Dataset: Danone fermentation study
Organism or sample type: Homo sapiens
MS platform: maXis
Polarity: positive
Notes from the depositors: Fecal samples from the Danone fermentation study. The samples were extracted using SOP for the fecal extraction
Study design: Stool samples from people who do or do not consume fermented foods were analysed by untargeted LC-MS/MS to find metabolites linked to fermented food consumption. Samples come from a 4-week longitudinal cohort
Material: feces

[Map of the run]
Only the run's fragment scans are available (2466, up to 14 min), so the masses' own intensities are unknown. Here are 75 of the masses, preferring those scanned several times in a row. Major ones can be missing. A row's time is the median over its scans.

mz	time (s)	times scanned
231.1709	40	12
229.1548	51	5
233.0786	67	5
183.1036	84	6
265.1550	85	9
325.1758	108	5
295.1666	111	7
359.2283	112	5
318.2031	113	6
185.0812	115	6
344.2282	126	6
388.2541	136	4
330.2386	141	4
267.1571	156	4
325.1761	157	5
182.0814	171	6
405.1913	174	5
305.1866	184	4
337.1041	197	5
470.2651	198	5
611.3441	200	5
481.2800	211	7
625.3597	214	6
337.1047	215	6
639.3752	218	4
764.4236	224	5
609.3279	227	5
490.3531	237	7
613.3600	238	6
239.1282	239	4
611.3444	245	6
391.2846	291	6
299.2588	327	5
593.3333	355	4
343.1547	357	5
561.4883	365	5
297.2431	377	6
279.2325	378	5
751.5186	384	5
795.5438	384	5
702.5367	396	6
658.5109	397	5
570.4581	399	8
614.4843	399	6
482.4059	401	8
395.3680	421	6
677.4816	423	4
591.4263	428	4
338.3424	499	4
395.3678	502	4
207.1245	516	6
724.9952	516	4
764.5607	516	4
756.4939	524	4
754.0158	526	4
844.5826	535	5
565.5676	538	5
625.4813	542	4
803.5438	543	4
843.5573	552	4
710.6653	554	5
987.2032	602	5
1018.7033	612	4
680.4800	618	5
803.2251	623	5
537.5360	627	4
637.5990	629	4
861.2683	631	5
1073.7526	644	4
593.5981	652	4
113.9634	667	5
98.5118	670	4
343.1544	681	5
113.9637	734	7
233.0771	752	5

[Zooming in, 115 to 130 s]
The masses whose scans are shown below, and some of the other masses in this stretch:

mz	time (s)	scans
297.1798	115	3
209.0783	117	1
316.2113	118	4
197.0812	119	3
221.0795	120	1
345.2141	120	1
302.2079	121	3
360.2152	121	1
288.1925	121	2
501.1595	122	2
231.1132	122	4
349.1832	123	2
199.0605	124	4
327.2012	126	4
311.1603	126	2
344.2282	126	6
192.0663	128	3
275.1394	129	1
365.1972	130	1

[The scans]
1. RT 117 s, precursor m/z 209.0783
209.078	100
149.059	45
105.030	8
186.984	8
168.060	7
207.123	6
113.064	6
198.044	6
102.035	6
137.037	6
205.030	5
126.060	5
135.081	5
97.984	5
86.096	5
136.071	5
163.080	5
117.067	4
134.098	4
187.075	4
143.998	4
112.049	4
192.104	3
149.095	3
No annotation.

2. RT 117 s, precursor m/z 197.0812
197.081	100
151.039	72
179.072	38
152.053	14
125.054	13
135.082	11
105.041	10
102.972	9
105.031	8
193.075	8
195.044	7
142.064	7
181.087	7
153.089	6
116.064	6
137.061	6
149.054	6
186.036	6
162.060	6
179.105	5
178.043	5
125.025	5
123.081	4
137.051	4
Ion C10H13O4+, likely [M+H]+ of C10H12O4; structure open.

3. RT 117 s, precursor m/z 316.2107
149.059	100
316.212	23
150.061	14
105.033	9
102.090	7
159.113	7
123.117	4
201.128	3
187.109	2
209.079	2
Tentative composition C16H30NO5+. A better scan would help confirm this.
Annotated peaks: 102.090 = C5H12NO+; 105.033 = C7H5O+; 123.117 = C9H15+; 149.059 = C9H9O2+; 316.212 = precursor

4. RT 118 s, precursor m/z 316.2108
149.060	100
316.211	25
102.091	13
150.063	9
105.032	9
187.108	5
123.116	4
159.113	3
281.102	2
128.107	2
Ion C16H30NO5+, likely [M+H]+ of C16H29NO5; structure open. A better scan would help confirm this.
Annotated peaks: 102.091 = C5H12NO+; 105.032 = C7H5O+; 123.116 = C9H15+; 149.060 = C9H9O2+; 316.211 = precursor
Chance of each structure for C16H29NO5 [M+H]+: 0.15 COC(=O)CCC(=O)OCCN1C(C)(C)CC(O)CC1(C)C; 0.04 COC(=O)CCC(=O)OC1CC(C)(C)N(CCO)C(C)(C)C1 (in silico); 0.81 not listed

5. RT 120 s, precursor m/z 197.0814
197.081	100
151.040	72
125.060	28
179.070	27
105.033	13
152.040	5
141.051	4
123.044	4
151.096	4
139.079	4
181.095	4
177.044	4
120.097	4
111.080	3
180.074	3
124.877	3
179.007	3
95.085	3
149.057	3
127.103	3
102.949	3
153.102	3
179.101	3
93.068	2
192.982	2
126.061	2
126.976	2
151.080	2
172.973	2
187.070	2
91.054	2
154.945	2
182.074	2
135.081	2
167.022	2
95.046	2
Ion C10H13O4+, likely [M+H]+ of C10H12O4; structure open.
Annotated peaks: 95.085 = C7H11+; 105.033 = C7H5O+; 111.080 = C7H11O+; 123.044 = C7H7O2+; 125.060 = C7H9O2+; 151.040 = C8H7O3+; 179.070 = C10H11O3+; 197.081 = precursor
Chance of each structure for C10H12O4 [M+H]+: 0.34 beta-Hydroxypropiovanillone, COc1cc(C(=O)CCO)ccc1O; 0.07 Ethyl vanillate, CCOC(=O)c1ccc(O)c(OC)c1; 0.03 2,4'-dihydroxy-3'-methoxypropiophenone, COc1cc(C(=O)C(C)O)ccc1O; 0.56 not listed

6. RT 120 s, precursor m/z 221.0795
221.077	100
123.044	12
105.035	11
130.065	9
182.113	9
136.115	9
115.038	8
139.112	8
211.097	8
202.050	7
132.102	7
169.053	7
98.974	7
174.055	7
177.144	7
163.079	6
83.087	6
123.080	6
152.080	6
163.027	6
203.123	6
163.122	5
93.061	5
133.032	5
Tentative composition C10H14NaO4+. A better scan would help confirm this.

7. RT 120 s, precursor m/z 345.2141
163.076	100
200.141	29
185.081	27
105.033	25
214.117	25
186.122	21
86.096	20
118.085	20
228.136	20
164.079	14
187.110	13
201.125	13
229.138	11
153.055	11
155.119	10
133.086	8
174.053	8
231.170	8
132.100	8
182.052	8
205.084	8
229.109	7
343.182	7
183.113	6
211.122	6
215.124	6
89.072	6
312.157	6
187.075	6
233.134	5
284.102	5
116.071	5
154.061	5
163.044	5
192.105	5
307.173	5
Tentative composition C15H29N4O5+. This spectrum alone may not be enough to confirm it.
Annotated peaks: 86.096 = C5H12N+; 89.072 = C3H9N2O+; 105.033 = C7H5O+; 116.071 = C5H10NO2+; 133.086 = C6H13O3+; 153.055 = C8H9O3+; 163.076 = C10H11O2+; 183.113 = C9H15N2O2+; 187.075 = C12H11O2+; 187.110 = C11H13N3+•; 201.125 = C12H15N3+•; 211.122 = C14H15N2+; 231.170 = C11H23N2O3+

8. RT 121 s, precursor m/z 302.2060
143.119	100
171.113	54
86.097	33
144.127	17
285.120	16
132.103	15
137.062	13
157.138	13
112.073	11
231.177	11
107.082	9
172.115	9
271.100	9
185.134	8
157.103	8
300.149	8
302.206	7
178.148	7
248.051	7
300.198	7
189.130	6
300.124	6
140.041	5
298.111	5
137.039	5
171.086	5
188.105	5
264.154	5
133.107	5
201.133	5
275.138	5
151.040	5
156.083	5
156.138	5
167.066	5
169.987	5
Low-mass fragments fit 107.082 C3H11N2O2+, 86.097 C5H12N+.

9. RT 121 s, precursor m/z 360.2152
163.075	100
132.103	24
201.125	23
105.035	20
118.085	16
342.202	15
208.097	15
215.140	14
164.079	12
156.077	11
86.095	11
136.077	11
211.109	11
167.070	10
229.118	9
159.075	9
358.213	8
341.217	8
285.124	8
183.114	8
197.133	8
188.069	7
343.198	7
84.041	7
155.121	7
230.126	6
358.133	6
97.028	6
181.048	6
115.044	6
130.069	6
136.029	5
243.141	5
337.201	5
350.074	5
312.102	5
Tentative composition C19H31NNaO4+.
Annotated peaks: 97.028 = C5H5O2+; 163.075 = C10H11O2+; 167.070 = C9H11O3+; 188.069 = C9H11NNaO2+; 197.133 = C15H17+; 201.125 = C12H18NaO+; 208.097 = C11H14NO3+; 211.109 = C13H16NaO+; 215.140 = C13H20NaO+

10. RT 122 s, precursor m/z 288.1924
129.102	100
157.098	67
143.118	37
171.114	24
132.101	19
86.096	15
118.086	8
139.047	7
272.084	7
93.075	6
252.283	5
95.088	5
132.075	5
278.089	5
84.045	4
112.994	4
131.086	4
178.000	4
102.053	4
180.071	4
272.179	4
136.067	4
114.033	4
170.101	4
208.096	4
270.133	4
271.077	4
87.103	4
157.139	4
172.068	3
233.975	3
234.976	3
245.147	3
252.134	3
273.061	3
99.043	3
Ion C13H26N3O4+, likely [M+H]+ of C13H25N3O4; structure open. A better scan would help confirm this.
Annotated peaks: 84.045 = C4H6NO+; 86.096 = C5H12N+; 118.086 = C5H12NO2+; 129.102 = C6H13N2O+; 131.086 = C10H11+; 132.101 = C6H14NO2+; 143.118 = C7H15N2O+; 157.098 = C7H13N2O2+

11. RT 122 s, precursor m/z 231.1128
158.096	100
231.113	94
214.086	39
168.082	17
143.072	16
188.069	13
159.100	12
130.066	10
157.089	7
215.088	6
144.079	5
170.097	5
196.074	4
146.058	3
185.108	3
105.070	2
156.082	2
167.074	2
[M+H]+ of C13H14N2O2, probably Tetrahydroharman-3-carboxylic acid, CC1NC(C(=O)O)Cc2c1[nH]c1ccccc21. Likely class: Harmala alkaloids. A better scan would help confirm this.
Annotated peaks: 143.072 = C10H9N+•; 158.096 = C11H12N+; 168.082 = C12H10N+; 170.097 = C12H12N+; 214.086 = C13H12NO2+; 231.113 = precursor
Chance of each structure for C13H14N2O2 [M+H]+: 0.80 Tetrahydroharman-3-carboxylic acid, CC1NC(C(=O)O)Cc2c1[nH]c1ccccc21; 0.20 not listed

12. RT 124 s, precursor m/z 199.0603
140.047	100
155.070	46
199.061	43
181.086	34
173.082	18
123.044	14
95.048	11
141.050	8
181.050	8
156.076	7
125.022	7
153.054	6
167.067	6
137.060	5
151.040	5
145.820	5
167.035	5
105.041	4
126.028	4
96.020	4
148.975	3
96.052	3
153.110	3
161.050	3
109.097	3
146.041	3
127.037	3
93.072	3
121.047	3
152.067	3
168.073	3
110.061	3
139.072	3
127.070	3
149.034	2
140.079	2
[M+H]+ of C9H10O5; a weak lead is Syringic acid, COc1cc(C(=O)O)cc(OC)c1O or something close to it. Likely class: Benzene and substituted derivatives.
Annotated peaks: 95.048 = C6H7O+; 123.044 = C7H7O2+; 137.060 = C8H9O2+; 140.047 = C7H8O3+•; 153.054 = C8H9O3+; 155.070 = C8H11O3+; 181.050 = C9H9O4+; 199.061 = precursor
Chance of each structure for C9H10O5 [M+H]+: 0.32 Syringic acid, COc1cc(C(=O)O)cc(OC)c1O; 0.20 3-Hydroxy-4,5-dimethoxybenzoic acid, COc1cc(C(=O)O)cc(O)c1OC; 0.48 not listed

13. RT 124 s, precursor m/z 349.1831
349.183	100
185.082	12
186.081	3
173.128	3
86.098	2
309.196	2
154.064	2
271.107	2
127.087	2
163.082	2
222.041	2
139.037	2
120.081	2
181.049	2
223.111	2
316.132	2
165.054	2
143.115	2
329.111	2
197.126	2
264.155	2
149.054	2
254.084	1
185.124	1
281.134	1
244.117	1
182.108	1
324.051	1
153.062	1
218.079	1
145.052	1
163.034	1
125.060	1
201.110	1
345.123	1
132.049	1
Low-mass fragments fit 127.087 C6H11N2O+, 125.060 C7H9O2+, 120.081 C8H10N+.

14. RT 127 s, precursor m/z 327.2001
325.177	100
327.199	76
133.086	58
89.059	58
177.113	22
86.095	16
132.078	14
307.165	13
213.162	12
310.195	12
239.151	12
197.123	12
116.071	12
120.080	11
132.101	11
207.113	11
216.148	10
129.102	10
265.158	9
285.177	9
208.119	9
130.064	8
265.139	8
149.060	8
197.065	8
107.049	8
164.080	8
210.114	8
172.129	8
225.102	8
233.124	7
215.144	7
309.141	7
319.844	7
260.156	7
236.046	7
Low-mass fragments fit 133.086 C6H13O3+, 129.102 C6H13N2O+, 107.049 C7H7O+, 89.059 C4H9O2+.

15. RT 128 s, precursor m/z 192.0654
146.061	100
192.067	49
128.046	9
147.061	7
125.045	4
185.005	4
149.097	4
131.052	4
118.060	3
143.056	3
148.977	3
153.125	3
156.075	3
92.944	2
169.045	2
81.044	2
Ion C10H10NO3+, likely [M+H]+ of C10H9NO3; structure open. A better scan would help confirm this.
Annotated peaks: 146.061 = C9H8NO+; 192.067 = precursor
Chance of each structure for C10H9NO3 [M+H]+: 0.20 (2-oxo-2,3-dihydro-1H-indol-3-yl)acetic acid, O=C(O)CC1C(O)=Nc2ccccc21; 0.06 3-oxo-2,4-dihydro-1H-quinoline-2-carboxylic acid, O=C(O)C1Nc2ccccc2CC1=O; 0.03 2-oxo-1,2,3,4-tetrahydroquinoline-4-carboxylic acid, O=C(O)C1CC(O)=Nc2ccccc21; 0.03 5-hydroxyindole-3-acetic acid, O=C(O)Cc1c[nH]c2ccc(O)cc12; 0.68 not listed

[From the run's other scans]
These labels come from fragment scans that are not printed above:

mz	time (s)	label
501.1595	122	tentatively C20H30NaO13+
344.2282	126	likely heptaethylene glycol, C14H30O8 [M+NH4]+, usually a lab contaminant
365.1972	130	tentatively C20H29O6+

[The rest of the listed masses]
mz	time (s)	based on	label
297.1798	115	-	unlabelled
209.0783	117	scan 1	unlabelled
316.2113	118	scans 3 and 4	probably C16H29NO5 [M+H]+
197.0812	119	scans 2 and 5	probably C10H12O4 [M+H]+
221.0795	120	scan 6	tentatively C10H14NaO4+
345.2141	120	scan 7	tentatively C15H29N4O5+
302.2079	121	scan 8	unlabelled
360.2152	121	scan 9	tentatively C19H31NNaO4+
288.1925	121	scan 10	probably C13H25N3O4 [M+H]+
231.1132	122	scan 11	likely Tetrahydroharman-3-carboxylic acid, C13H14N2O2 [M+H]+
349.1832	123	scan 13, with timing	probably [M+Na]+ of the molecule that gives 344.2282 (likely heptaethylene glycol), usually a lab contaminant
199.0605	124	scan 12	tentatively Syringic acid or an isomer, C9H10O5 [M+H]+
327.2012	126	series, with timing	probably [M+H]+ of the molecule that gives 344.2282 (likely heptaethylene glycol), usually a lab contaminant
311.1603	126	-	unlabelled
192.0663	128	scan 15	probably C10H9NO3 [M+H]+
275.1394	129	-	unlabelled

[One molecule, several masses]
- At 126 s, 3 masses probably come from one molecule, likely heptaethylene glycol (C14H30O8), usually a lab contaminant: 344.2282 [M+NH4]+, 327.2012 [M+H]+ and 349.1832 [M+Na]+.